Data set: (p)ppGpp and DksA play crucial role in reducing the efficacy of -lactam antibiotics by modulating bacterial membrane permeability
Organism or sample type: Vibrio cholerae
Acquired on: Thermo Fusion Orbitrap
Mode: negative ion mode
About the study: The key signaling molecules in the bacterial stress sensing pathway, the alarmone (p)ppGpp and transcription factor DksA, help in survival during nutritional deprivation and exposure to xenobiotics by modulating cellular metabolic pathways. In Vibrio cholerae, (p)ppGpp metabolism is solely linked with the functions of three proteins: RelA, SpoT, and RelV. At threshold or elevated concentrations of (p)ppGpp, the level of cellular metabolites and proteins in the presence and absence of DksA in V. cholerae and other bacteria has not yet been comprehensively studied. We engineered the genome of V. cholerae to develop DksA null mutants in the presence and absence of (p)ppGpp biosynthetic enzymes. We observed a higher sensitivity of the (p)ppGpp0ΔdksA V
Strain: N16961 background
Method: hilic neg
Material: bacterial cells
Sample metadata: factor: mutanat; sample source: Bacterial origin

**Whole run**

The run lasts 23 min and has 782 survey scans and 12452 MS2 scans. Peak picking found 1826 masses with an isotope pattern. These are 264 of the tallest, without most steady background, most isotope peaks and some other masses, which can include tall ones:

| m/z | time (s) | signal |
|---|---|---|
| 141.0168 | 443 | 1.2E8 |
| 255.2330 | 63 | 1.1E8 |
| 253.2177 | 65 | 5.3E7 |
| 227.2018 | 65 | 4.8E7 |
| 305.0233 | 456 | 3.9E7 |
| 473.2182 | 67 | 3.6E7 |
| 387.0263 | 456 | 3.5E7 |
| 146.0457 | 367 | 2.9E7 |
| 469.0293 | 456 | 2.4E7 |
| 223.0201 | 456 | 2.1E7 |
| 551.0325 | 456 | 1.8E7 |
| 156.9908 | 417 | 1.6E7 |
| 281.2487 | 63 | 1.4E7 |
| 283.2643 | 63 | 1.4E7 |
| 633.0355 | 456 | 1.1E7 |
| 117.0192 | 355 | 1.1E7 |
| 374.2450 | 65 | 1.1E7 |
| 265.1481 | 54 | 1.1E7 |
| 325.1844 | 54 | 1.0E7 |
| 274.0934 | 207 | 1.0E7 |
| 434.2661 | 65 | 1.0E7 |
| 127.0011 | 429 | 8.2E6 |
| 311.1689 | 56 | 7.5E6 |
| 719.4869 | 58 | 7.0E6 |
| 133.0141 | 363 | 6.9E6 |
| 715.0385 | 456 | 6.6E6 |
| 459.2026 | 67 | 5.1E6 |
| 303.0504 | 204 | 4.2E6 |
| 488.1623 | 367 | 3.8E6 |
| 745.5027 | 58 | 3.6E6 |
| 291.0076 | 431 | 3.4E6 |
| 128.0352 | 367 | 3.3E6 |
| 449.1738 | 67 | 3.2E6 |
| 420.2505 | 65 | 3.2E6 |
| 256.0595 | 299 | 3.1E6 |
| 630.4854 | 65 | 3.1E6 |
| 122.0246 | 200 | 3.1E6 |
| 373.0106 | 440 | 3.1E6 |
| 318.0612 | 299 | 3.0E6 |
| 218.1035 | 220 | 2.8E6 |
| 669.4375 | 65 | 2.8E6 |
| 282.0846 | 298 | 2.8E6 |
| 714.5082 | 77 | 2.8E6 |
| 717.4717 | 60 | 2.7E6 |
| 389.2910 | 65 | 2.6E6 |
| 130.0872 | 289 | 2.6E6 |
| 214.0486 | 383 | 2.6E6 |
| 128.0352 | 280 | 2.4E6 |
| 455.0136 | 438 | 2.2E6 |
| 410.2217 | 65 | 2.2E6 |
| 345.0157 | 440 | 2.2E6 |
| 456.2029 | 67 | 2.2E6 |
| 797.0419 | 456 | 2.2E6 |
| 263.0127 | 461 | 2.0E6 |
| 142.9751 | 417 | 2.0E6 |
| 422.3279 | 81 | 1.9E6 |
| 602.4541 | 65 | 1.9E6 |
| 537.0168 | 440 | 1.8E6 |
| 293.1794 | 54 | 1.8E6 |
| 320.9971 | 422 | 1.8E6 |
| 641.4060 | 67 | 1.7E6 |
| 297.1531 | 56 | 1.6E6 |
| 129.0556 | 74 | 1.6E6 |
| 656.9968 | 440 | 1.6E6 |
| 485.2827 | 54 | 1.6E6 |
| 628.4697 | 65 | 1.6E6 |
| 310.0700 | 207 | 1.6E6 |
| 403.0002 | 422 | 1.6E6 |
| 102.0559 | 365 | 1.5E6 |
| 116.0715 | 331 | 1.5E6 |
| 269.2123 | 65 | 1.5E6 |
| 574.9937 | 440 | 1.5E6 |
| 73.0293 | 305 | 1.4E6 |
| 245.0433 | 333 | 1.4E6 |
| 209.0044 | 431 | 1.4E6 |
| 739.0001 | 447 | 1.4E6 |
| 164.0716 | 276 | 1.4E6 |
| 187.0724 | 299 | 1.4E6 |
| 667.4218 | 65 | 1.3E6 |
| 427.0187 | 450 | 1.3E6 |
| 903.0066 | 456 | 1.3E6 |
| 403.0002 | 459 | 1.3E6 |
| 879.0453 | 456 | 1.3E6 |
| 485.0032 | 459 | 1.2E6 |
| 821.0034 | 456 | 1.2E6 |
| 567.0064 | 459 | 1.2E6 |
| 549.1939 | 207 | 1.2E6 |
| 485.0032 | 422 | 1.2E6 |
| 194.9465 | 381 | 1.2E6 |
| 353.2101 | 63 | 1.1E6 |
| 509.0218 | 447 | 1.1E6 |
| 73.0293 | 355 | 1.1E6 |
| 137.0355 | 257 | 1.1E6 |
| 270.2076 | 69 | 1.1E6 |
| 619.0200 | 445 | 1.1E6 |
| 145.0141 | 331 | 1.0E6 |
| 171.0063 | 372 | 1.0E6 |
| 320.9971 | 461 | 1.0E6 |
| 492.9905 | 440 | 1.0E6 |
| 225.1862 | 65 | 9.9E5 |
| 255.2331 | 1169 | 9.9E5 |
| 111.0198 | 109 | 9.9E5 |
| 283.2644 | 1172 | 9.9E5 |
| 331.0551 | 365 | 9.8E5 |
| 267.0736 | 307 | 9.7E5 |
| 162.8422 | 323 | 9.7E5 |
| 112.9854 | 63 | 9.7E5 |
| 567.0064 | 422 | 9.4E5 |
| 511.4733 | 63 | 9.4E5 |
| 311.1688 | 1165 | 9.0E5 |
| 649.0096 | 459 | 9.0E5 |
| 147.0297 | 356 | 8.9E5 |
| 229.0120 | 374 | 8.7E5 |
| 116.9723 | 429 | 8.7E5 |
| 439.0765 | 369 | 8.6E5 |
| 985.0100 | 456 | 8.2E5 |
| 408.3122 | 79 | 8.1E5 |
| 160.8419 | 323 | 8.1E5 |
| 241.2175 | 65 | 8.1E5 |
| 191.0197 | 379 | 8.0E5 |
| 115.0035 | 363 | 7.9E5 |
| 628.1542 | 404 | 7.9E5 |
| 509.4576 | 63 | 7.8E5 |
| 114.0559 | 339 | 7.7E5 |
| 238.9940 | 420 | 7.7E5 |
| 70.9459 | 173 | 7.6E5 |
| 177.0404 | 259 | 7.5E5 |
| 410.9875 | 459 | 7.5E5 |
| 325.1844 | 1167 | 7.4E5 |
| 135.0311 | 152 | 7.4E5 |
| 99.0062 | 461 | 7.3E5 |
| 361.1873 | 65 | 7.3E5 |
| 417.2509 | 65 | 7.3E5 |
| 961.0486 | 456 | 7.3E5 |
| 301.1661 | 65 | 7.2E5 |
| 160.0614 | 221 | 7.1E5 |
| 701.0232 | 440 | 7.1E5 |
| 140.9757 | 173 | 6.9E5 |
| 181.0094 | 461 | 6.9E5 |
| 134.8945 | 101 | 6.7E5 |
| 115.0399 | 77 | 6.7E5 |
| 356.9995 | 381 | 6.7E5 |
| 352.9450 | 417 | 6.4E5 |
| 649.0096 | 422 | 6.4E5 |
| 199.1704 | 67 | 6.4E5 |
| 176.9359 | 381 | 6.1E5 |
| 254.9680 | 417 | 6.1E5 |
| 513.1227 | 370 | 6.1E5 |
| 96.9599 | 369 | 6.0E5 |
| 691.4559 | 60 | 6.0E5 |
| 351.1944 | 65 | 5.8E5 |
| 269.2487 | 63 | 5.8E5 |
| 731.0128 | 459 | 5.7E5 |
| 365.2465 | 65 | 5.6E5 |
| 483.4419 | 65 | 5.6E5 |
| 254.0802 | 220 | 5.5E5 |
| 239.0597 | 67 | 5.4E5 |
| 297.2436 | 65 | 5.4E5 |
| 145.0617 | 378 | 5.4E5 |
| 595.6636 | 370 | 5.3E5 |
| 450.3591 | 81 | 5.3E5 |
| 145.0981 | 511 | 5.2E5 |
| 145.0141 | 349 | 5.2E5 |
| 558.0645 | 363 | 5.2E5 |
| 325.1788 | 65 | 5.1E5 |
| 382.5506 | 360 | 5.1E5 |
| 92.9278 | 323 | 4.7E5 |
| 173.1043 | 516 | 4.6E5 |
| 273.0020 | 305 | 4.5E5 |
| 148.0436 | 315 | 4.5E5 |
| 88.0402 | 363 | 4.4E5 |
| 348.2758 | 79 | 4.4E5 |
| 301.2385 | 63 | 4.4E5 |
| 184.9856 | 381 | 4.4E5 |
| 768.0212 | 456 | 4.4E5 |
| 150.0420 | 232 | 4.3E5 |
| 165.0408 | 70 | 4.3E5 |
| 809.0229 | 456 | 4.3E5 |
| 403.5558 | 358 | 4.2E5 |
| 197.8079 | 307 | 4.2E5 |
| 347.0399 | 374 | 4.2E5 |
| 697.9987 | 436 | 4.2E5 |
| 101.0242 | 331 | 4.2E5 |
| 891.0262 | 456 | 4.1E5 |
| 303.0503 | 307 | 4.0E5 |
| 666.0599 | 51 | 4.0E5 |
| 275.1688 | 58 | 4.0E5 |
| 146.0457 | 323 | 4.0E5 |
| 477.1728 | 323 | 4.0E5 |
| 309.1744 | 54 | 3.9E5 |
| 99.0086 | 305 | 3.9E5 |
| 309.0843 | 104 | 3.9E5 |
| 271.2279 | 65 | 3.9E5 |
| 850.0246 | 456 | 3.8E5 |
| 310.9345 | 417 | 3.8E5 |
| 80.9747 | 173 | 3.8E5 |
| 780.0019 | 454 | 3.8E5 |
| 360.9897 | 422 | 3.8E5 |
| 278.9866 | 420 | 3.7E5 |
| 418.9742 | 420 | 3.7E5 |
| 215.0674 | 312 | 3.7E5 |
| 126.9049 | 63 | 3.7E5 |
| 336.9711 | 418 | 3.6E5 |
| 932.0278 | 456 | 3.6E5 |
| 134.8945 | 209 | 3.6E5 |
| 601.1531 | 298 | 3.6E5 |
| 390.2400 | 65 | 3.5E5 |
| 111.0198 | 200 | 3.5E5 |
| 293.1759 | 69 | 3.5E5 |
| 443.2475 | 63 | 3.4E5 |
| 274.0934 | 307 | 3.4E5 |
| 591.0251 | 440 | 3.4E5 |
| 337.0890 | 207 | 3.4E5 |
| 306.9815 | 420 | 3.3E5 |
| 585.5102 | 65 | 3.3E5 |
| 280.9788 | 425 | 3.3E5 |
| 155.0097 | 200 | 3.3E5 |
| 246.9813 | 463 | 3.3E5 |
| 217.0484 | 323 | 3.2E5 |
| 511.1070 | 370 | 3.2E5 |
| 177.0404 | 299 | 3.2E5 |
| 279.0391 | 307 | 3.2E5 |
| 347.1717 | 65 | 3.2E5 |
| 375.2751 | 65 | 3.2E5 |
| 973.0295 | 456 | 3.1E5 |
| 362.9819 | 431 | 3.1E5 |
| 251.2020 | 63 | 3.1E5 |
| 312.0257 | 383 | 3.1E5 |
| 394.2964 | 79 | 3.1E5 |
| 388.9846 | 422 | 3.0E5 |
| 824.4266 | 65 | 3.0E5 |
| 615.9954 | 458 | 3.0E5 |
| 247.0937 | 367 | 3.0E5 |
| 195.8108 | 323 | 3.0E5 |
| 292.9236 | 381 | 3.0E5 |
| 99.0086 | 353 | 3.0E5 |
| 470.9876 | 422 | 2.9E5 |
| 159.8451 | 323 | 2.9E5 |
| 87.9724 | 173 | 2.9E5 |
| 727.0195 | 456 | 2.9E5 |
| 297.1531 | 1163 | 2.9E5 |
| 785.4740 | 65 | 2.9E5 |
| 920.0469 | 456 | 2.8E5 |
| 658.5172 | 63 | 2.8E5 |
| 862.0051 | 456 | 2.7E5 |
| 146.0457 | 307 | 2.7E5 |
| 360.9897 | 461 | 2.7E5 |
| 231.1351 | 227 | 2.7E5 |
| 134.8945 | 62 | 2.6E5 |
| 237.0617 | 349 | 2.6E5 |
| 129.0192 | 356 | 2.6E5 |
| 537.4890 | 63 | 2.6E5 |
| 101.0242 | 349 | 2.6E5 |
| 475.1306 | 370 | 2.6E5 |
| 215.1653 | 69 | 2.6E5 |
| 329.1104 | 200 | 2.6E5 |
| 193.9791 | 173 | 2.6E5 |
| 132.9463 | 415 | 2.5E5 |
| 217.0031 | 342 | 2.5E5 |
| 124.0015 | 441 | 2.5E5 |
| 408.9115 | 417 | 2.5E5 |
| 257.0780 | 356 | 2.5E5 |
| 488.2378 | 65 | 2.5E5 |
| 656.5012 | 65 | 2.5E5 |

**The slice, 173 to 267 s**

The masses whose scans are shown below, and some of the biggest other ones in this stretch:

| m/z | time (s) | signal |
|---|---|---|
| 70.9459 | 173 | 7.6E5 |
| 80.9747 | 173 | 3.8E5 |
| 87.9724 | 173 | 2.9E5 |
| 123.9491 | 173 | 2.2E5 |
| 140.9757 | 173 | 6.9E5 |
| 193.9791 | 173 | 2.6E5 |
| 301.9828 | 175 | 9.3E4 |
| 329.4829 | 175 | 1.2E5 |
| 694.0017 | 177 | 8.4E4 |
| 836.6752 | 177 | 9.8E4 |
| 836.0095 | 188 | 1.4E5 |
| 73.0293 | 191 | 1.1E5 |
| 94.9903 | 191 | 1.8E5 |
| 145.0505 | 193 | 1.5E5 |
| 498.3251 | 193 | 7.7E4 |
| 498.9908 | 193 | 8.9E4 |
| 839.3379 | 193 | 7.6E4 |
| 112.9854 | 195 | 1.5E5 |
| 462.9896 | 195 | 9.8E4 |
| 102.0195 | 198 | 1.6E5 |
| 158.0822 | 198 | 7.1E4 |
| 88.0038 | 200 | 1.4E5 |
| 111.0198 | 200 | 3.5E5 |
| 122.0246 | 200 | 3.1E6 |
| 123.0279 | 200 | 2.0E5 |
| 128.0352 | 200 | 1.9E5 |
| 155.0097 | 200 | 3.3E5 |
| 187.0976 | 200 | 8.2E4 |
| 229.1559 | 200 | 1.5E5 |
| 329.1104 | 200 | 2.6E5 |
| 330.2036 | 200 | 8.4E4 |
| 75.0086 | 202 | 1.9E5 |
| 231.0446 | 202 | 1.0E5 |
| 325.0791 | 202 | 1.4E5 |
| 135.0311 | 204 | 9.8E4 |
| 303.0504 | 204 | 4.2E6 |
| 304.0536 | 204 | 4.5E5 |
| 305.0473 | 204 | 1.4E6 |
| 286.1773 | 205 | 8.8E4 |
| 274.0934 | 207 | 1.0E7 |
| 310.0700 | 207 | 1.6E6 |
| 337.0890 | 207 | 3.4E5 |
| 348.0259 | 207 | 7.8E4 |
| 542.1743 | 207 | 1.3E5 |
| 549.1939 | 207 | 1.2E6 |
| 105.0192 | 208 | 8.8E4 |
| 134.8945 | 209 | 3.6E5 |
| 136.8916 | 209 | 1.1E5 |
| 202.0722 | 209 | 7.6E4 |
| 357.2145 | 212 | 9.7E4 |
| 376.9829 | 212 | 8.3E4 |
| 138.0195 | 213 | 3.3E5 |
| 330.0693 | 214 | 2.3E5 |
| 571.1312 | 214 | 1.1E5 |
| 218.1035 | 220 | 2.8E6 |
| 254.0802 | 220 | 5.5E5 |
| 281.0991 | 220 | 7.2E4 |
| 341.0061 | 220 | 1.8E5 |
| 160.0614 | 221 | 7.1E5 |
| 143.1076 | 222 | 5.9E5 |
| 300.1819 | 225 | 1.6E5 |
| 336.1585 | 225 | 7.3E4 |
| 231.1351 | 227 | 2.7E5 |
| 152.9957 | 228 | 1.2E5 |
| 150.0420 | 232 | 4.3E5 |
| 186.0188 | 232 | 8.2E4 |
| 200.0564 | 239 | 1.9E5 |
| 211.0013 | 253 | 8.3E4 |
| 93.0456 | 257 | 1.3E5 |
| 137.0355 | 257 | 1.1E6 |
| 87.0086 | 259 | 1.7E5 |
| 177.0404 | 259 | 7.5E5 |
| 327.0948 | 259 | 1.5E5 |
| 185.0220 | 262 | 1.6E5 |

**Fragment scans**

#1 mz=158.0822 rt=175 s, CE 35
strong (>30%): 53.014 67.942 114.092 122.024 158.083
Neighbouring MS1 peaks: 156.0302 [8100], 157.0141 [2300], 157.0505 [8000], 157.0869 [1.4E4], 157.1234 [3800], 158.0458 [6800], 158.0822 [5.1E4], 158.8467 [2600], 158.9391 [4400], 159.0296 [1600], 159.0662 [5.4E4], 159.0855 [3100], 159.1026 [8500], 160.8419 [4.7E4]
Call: Tentative composition C7H12NO3-. Another ion of the same compound would help confirm this. Much of the strong signal is not assigned to this ion.

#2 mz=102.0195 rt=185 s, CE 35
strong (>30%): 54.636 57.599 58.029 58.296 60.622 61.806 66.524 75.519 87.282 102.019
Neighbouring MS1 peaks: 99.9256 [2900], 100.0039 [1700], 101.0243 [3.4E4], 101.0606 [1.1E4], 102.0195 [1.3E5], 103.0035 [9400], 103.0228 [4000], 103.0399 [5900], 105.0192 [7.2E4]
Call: Composition C3H4NO3-; not identified further. A better scan would help confirm this. Much of the strong signal is not assigned to this ion.

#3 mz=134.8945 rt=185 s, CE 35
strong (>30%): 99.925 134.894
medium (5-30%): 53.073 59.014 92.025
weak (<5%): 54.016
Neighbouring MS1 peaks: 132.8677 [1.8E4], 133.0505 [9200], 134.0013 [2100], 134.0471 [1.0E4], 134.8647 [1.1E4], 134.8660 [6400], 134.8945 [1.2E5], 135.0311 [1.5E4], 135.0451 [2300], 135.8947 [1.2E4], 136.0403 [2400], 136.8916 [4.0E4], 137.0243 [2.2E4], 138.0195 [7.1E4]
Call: No confident match or formula.

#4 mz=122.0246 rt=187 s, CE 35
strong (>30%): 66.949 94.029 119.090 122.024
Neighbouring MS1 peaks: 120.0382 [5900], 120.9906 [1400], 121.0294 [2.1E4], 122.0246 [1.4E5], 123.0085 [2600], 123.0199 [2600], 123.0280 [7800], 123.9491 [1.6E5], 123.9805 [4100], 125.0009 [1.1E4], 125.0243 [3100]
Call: Tentative composition C6H4NO2-. A better scan would help confirm this.

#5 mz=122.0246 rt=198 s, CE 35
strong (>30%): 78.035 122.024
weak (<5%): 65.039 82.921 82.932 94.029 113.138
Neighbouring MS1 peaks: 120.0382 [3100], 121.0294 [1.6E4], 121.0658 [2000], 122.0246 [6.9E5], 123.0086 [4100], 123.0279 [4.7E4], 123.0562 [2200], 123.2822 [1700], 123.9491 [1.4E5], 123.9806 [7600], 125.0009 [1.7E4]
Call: Likely formula C6H5NO2 ([M-H]-, ion C6H4NO2-). Class: Pyridines and derivatives.
Candidates for C6H5NO2 [M-H]-, with the chance of each:
  nicotinic acid, O=C(O)c1cccnc1 (0.18)
  Isonicotinic acid, O=C(O)c1ccncc1 (0.10)
  none of these (0.72)
Annotated peaks:
  122.024 = C6H4NO2- precursor
  94.029 = C5H4NO- (loss of CO)
  78.035 = C5H4N- (loss of CO2)

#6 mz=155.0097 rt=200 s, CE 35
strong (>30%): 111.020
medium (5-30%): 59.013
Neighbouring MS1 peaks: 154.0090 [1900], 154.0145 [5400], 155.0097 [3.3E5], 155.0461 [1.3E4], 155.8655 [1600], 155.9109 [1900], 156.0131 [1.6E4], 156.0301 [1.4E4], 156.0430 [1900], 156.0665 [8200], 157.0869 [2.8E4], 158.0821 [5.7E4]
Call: Likely formula C5H4N2O4 ([M-H]-, ion C5H3N2O4-).
Candidates for C5H4N2O4 [M-H]-, with the chance of each:
  Orotic acid, O=C(O)c1cc(O)nc(O)n1 (0.33)
  none of these (0.67)
Annotated peaks:
  111.020 = C4H3N2O2- (loss of CO2)
  59.013 = C2H3O2- (loss of C3N2O2)

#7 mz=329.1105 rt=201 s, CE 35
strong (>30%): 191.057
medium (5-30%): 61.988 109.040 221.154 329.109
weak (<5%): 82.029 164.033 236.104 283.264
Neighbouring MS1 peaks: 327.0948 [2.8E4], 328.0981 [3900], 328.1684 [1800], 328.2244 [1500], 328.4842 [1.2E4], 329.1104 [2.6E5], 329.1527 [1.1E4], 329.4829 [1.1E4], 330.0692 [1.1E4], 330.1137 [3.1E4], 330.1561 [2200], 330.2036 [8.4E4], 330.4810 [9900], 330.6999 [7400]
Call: Precursor ion composition C12H17N4O7-; no structure assigned.
Annotated peaks:
  329.109 = C12H17N4O7- precursor
  191.057 = C8H7N4O2-
  109.040 = C5H5N2O-

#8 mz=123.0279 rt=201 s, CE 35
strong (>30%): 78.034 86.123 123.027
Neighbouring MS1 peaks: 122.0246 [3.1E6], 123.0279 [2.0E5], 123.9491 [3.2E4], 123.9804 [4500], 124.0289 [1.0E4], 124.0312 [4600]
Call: Tentative composition C6H4NO2-. What was isolated is the M+1 isotope of that ion.

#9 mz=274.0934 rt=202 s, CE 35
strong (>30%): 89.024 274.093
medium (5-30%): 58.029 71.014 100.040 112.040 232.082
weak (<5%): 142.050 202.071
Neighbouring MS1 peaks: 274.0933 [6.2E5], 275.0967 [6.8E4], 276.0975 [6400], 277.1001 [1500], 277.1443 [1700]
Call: Composition C11H16NO7-; not identified further. Possibly formed in the source.
Annotated peaks:
  274.093 = C11H16NO7- precursor
  232.082 = C9H14NO6- (loss of C2H2O)
  112.040 = C5H6NO2-
  100.040 = C4H6NO2-
  89.024 = C3H5O3-
  71.014 = C3H3O2-
  58.029 = C2H4NO-

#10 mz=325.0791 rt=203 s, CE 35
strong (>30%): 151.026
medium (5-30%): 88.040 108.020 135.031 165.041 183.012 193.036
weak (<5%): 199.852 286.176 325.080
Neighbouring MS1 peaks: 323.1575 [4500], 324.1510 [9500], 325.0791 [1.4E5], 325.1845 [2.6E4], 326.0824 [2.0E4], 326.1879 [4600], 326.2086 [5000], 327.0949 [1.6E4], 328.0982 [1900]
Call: Likely formula C12H14N4O7 ([M-H]-, ion C12H13N4O7-).
Candidates for C12H14N4O7 [M-H]-, with the chance of each:
  CC(=O)OCC1OC(n2cnc3c(=O)[nH]c(=O)[nH]c32)C(O)C1O (0.49)
  none of these (0.51)
Annotated peaks:
  325.080 = C12H13N4O7- precursor
  193.036 = C7H5N4O3-
  165.041 = C6H5N4O2-
  151.026 = C5H3N4O2-
  135.031 = C5H3N4O-
  108.020 = C4H2N3O-
  88.040 = C3H6NO2-

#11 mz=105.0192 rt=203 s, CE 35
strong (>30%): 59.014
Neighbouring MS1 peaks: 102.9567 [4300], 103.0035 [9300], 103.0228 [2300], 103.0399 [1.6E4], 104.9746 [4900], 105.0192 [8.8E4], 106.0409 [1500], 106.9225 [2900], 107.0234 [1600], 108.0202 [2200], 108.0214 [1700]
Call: Composition C3H5O4-; not identified further.
Annotated peaks:
  59.014 = C2H3O2- (loss of CH2O2)

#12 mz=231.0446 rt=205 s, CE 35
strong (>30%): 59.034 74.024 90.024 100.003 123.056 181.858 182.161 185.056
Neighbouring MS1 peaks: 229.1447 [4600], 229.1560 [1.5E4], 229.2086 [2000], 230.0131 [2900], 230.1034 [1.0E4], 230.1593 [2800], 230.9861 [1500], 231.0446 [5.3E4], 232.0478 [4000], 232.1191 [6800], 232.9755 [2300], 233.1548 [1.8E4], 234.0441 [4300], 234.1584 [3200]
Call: Likely formula C8H12N2O4S ([M-H]-, ion C8H11N2O4S-). Class: Carboxylic acids and derivatives.
Annotated peaks:
  185.056 = C7H9N2O4- (loss of CH2S)
  123.056 = C6H7N2O-
  100.003 = C3H2NO3-
  74.024 = C2H4NO2-

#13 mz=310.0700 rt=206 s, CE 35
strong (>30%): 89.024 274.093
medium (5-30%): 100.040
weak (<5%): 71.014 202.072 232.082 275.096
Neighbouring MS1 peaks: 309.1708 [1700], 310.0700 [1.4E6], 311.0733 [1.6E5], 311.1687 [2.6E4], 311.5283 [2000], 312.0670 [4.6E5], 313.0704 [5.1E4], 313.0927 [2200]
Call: Comes out with scan 9, and the two masses fit one molecule, C11H17NO7, as [M-H]- there and [M+Cl]- here. So this ion is probably C11H17ClNO7-.
Candidates for C11H17NO7 [M+Cl]-, with the chance of each:
  CC(O)=NC1C2OCC(O2)C(O)C1OC(C)C(=O)O (0.48)
  CC(=O)NC1C2COC(O2)C(O)C1OC(C)C(=O)O (0.03)
  none of these (0.49)
Annotated peaks:
  274.093 = C11H16NO7- (loss of HCl)
  232.082 = C9H14NO6- (loss of C2H3ClO)
  100.040 = C4H6NO2-
  89.024 = C3H5O3-
  71.014 = C3H3O2-

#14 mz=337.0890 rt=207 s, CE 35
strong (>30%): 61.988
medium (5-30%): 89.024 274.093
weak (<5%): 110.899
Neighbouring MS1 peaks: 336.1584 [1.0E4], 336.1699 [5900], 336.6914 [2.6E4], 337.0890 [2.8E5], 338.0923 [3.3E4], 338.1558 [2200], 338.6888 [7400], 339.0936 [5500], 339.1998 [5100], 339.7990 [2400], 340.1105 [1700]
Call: Appears at about the same time as scan 13, and the two masses fit one molecule, C11H17NO7, as [M+Cl]- there and [M+NO3]- here. That would make the ion C11H17N2O10-.
Annotated peaks:
  89.024 = C3H5O3-

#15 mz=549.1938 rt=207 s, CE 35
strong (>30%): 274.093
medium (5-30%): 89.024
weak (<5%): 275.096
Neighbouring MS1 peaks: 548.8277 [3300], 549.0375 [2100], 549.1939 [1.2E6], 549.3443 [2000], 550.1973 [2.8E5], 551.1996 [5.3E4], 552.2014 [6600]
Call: Appears at about the same time as scan 13, and the two masses fit one molecule, C11H17NO7, as [M+Cl]- there and [2M-H]- here. The ion is then C22H33N2O14-.
Annotated peaks:
  274.093 = C11H16NO7-
  89.024 = C3H5O3-

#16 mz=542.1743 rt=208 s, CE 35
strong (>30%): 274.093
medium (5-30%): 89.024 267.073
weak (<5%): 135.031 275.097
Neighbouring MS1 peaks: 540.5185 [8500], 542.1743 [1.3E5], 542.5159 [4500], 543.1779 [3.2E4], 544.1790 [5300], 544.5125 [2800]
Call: Ranked ion formulas (unconfirmed): C20H32NO16- 0.23.

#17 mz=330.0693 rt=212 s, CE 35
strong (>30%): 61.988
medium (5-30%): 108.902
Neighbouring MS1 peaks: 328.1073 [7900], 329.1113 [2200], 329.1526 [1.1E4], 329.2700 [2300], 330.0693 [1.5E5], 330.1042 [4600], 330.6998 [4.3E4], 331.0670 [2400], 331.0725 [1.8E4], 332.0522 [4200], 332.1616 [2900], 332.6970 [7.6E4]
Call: Level 4: C10H12N5O8-.

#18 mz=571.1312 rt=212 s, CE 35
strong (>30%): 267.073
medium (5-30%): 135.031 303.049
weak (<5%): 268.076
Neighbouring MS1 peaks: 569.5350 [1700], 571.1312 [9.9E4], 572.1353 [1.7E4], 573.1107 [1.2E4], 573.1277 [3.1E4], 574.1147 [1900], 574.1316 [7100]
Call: Composition C20H24ClN8O10-; not identified further. Another ion of the same compound would help confirm this.
Annotated peaks:
  135.031 = C5H3N4O-

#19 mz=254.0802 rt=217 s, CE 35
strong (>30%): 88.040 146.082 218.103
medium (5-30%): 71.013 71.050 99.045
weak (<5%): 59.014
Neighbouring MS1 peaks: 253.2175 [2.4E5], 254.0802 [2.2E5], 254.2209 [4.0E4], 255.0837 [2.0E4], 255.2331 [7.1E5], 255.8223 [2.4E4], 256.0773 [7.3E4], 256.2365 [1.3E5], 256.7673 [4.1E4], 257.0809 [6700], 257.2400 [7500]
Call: pantothenic acid, CC(C)(CO)C(O)C(=O)NCCC(=O)O; C9H17NO5, [M+Cl]-. No standard was run. Class: Organooxygen compounds.
Candidates for C9H17NO5 [M+Cl]-, with the chance of each:
  pantothenic acid, CC(C)(CO)C(O)C(=O)NCCC(=O)O (0.97)
  none of these (0.03)
Annotated peaks:
  218.103 = C9H16NO5- (loss of HCl)
  146.082 = C6H12NO3-
  99.045 = C5H7O2-
  88.040 = C3H6NO2-
  71.050 = C4H7O-
  71.013 = C3H3O2-

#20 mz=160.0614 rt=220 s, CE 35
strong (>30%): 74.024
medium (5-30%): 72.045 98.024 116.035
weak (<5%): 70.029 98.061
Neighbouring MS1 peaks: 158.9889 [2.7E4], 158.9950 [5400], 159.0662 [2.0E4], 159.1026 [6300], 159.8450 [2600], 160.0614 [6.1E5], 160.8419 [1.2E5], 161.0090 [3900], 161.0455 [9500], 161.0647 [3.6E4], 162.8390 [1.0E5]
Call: [M-H]- of C6H11NO4; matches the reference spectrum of CC(=O)NC(C(=O)O)C(C)O.
Annotated peaks:
  116.035 = C4H6NO3- (loss of C2H4O)
  98.024 = C4H4NO2- (loss of C2H6O2)
  74.024 = C2H4NO2- glycinate
  72.045 = C3H6NO- (loss of C3H4O3)
  70.029 = C3H4NO- (loss of C3H6O3)

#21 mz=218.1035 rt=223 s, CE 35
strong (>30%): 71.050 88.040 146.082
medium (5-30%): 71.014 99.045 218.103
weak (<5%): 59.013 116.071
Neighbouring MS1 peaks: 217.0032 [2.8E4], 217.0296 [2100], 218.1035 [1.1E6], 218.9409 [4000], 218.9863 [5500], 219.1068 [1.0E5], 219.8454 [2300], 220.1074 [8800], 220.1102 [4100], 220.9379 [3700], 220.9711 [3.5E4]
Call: Appears at about the same time as scan 19, and the two masses fit one molecule, C9H17NO5, as [M+Cl]- there and [M-H]- here. pantothenic acid, C9H17NO5, [M-H]-, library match (level 2). SMILES CC(C)(CO)C(O)C(=O)NCCC(=O)O. Belongs to Organic oxygen compounds / Organooxygen compounds.
Annotated peaks:
  218.103 = C9H16NO5- precursor
  146.082 = C6H12NO3- (loss of C3H4O2)
  116.071 = C5H10NO2-
  99.045 = C5H7O2-
  88.040 = C3H6NO2-
  71.050 = C4H7O-
  71.014 = C3H3O2-
  59.013 = C2H3O2- acetate or sugar cross-ring ion

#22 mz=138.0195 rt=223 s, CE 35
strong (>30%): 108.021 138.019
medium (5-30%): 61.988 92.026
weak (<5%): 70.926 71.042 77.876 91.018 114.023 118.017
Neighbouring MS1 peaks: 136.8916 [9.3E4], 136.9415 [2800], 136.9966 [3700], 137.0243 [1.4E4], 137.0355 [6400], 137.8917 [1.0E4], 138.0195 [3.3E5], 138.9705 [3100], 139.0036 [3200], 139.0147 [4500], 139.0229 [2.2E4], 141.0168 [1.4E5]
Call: Composition C6H4NO3-; not identified further.

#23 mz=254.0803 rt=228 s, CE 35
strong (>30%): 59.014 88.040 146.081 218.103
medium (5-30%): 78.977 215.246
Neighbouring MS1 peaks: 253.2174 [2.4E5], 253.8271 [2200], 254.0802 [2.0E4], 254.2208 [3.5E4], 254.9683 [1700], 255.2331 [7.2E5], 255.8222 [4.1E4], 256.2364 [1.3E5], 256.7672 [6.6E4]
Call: [M+Cl]- of C9H17NO5; best candidate, uncertain: pantothenic acid, CC(C)(CO)C(O)C(=O)NCCC(=O)O. The spectrum may be mixed.
Candidates for C9H17NO5 [M+Cl]-, with the chance of each:
  pantothenic acid, CC(C)(CO)C(O)C(=O)NCCC(=O)O (0.60)
  CC(=O)OCC(C)(C)C(O)C(=O)NCO (in silico) (0.03)
  none of these (0.37)
Annotated peaks:
  218.103 = C9H16NO5- (loss of HCl)
  146.081 = C6H12NO3-
  88.040 = C3H6NO2-
  59.014 = C2H3O2-

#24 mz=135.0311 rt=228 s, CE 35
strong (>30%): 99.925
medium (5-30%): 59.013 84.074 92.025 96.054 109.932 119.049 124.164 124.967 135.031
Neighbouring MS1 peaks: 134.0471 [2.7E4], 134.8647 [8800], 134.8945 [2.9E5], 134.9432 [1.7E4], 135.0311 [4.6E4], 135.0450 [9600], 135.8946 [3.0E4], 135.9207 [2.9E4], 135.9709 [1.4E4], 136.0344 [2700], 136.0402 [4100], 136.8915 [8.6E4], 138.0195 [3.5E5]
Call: Tentative composition C5H3N4O-. A better scan would help confirm this. The spectrum may be mixed.

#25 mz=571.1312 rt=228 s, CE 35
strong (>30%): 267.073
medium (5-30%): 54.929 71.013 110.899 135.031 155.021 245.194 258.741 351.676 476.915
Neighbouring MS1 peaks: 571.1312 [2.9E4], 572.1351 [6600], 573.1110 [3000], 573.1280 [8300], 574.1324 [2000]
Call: Tentative composition C20H24ClN8O10-. Another ion of the same compound would help confirm this.
Annotated peaks:
  135.031 = C5H3N4O-
  71.013 = C3H3O2-

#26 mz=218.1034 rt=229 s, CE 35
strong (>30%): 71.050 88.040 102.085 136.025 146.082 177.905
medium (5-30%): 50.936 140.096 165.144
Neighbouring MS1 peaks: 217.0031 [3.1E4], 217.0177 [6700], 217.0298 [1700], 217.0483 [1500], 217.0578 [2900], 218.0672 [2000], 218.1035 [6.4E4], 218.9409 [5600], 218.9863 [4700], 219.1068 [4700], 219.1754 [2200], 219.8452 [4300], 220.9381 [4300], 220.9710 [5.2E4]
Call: This mass peaks at the same time as that of scan 19, and the two masses fit one molecule, C9H17NO5, as [M+Cl]- there and [M-H]- here. [M-H]- of C9H17NO5; best candidate, uncertain: pantothenic acid, CC(C)(CO)C(O)C(=O)NCCC(=O)O.
Candidates for C9H17NO5 [M-H]-, with the chance of each:
  pantothenic acid, CC(C)(CO)C(O)C(=O)NCCC(=O)O (0.56)
  none of these (0.44)
Annotated peaks:
  146.082 = C6H12NO3- (loss of C3H4O2)
  136.025 = C3H6NO5- (loss of C6H10)
  88.040 = C3H6NO2-
  71.050 = C4H7O-

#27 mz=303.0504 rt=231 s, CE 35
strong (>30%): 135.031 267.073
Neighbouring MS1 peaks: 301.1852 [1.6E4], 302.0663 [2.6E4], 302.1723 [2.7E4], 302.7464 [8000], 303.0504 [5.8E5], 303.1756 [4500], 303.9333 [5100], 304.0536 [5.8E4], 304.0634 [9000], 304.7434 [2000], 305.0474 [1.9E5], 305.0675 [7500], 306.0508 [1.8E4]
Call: Likely Inosine, O=c1nc[nH]c2c1ncn2C1OC(CO)C(O)C1O (C10H12N4O5, [M+Cl]-).
Candidates for C10H12N4O5 [M+Cl]-, with the chance of each:
  Inosine, O=c1nc[nH]c2c1ncn2C1OC(CO)C(O)C1O (0.78)
  none of these (0.22)
Annotated peaks:
  267.073 = C10H11N4O5- (loss of HCl)
  135.031 = C5H3N4O-

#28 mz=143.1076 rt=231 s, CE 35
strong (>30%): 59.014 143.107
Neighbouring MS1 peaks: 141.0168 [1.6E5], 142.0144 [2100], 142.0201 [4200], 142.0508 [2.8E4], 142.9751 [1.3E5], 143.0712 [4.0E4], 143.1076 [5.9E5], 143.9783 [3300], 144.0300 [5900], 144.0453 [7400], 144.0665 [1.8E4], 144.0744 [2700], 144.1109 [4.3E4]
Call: Likely formula C8H16O2 ([M-H]-, ion C8H15O2-).
Candidates for C8H16O2 [M-H]-, with the chance of each:
  Hexyl acetate, CCCCCCOC(C)=O (0.25)
  none of these (0.75)
Annotated peaks:
  143.107 = C8H15O2- precursor
  59.014 = C2H3O2- (loss of C6H12)

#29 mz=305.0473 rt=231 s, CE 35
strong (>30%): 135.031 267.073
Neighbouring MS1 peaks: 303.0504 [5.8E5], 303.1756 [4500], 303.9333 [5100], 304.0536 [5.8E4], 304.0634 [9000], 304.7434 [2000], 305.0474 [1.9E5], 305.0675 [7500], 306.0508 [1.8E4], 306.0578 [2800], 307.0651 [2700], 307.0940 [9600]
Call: Likely formula C10H13ClN4O5 ([M-H]-, ion C10H12ClN4O5-). What was isolated is the M+2 isotope of that ion.

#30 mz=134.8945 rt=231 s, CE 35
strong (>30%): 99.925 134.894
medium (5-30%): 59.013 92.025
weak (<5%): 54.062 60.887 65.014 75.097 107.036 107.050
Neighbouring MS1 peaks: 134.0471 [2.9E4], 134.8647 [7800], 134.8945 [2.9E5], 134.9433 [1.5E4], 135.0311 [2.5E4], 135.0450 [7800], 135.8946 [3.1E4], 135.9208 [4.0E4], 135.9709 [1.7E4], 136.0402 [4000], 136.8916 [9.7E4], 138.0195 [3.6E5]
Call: No confident match or formula.

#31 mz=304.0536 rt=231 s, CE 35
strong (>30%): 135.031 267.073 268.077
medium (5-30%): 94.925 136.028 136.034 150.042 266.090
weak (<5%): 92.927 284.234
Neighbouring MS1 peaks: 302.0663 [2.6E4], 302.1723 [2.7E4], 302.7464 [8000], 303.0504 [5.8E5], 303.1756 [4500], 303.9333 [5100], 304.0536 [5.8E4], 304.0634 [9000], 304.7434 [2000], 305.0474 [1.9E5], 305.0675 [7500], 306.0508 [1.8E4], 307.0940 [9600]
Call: Likely formula C10H13ClN4O5 ([M-H]-, ion C10H12ClN4O5-). What was isolated is the M+1 isotope of that ion.

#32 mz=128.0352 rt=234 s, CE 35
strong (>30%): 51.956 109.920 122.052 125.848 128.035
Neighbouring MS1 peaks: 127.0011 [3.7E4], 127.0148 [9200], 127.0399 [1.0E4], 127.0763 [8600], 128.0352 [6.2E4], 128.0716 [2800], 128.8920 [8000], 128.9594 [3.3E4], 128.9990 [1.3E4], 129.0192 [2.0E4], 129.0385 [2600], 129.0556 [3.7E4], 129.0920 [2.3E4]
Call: Tentative composition C5H6NO3-. Possibly formed in the source. Much of the strong signal is not assigned to this ion.

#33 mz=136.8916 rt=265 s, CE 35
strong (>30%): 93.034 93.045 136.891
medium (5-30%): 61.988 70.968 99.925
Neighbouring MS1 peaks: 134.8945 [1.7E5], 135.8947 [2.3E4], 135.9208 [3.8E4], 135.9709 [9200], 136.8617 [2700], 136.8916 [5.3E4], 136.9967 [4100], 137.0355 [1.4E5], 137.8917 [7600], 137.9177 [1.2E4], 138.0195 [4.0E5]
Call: No annotation. The spectrum may be mixed.

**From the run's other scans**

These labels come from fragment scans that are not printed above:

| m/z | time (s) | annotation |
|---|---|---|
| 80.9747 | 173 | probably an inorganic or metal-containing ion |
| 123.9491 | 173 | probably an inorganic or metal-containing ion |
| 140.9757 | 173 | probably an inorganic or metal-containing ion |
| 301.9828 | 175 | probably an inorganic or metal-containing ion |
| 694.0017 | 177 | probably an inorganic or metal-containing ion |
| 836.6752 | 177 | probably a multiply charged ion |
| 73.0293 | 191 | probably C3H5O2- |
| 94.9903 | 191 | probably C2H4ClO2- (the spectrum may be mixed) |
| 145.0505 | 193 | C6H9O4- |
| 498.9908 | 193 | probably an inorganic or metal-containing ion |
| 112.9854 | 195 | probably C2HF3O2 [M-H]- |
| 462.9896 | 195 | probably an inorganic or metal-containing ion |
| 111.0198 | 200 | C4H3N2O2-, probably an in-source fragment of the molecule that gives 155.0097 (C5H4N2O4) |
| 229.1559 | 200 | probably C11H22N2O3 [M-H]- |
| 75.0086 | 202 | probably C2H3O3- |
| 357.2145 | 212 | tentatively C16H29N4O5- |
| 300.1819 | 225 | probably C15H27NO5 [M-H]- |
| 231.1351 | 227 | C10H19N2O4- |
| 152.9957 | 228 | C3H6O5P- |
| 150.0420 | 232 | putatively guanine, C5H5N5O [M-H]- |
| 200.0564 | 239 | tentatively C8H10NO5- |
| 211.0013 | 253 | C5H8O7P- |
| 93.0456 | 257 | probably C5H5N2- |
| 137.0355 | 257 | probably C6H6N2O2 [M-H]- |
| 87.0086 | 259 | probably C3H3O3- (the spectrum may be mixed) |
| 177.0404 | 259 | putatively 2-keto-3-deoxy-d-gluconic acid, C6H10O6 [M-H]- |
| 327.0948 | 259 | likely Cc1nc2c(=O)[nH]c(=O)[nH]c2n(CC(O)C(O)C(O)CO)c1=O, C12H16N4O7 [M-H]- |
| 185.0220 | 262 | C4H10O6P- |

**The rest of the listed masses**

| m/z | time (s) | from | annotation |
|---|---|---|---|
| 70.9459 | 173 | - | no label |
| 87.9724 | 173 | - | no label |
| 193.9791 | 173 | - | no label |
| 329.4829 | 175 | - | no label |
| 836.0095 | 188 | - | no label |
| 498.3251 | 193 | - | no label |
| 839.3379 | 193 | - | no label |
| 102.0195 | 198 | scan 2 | probably C3H4NO3- (the spectrum may be mixed) |
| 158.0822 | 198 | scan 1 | tentatively C7H12NO3- (the spectrum may be mixed) |
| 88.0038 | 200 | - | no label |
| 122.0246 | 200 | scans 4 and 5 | probably C6H5NO2 [M-H]- |
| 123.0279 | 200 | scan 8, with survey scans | probably an isotope peak of 122.0246 |
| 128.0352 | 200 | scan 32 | tentatively C5H6NO3- (the spectrum may be mixed) |
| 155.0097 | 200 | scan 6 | probably C5H4N2O4 [M-H]- |
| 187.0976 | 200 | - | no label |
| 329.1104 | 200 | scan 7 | C12H17N4O7- |
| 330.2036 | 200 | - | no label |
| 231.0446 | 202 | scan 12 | probably C8H12N2O4S [M-H]- |
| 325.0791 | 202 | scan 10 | probably C12H14N4O7 [M-H]- |
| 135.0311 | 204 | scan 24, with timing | C5H3N4O-, probably an in-source fragment of the molecule that gives 303.0504 (likely Inosine) |
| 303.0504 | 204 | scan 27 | likely Inosine, C10H12N4O5 [M+Cl]- |
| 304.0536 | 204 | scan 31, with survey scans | probably an isotope peak of 303.0504 |
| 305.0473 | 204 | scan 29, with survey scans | probably an isotope peak of 303.0504 |
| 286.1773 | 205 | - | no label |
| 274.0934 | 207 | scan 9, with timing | probably [M-H]- of the molecule that gives 310.0700 (C11H17NO7) |
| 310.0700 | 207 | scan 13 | probably C11H17NO7 [M+Cl]- |
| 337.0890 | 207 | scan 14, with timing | probably [M+NO3]- of the molecule that gives 310.0700 (C11H17NO7) |
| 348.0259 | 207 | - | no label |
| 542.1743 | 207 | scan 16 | no label |
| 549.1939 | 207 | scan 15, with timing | probably [2M-H]- of the molecule that gives 310.0700 (C11H17NO7) |
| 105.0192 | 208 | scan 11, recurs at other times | C3H5O4- (perhaps background, or a peak's tail) |
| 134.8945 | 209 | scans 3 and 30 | no label |
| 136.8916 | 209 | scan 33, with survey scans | probably an isotope peak of 134.8945 |
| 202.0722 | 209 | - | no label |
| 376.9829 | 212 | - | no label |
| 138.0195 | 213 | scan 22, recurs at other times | probably C6H4NO3- (perhaps background, or a peak's tail) |
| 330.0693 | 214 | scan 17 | C10H12N5O8- |
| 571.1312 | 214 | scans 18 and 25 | probably C20H24ClN8O10- |
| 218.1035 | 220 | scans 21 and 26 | putatively pantothenic acid, C9H17NO5 [M-H]- |
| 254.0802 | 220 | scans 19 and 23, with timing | probably [M+Cl]- of the molecule that gives 218.1035 (putatively pantothenic acid) |
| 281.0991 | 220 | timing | probably [M+NO3]- of the molecule that gives 218.1035 (putatively pantothenic acid) |
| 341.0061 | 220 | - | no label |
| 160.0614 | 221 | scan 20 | putatively CC(=O)NC(C(=O)O)C(C)O, C6H11NO4 [M-H]- |
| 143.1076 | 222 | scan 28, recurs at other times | probably C8H16O2 [M-H]- (perhaps background, or a peak's tail) |
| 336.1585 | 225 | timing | probably [M+Cl]- of the molecule that gives 300.1819 (C15H27NO5) |
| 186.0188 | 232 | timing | probably [M+Cl]- of the molecule that gives 150.0420 (putatively guanine) |

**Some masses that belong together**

- At 200 s, 2 masses probably come from one molecule, C5H4N2O4: 155.0097 [M-H]- and 111.0198 fragment.
- At 204 s, 2 masses probably come from one molecule, likely Inosine (C10H12N4O5): 303.0504 [M+Cl]- and 135.0311 fragment.
- At 207 s, 4 masses probably come from one molecule, C11H17NO7: 310.0700 [M+Cl]-, 274.0934 [M-H]-, 337.0890 [M+NO3]- and 549.1939 [2M-H]-.
- At 220 s, 3 masses probably come from one molecule, putatively pantothenic acid (C9H17NO5): 218.1035 [M-H]-, 254.0802 [M+Cl]- and 281.0991 [M+NO3]-.
- At 225 s, 2 masses probably come from one molecule, C15H27NO5: 300.1819 [M-H]- and 336.1585 [M+Cl]-.
- At 232 s, 2 masses probably come from one molecule, putatively guanine (C5H5N5O): 150.0420 [M-H]- and 186.0188 [M+Cl]-.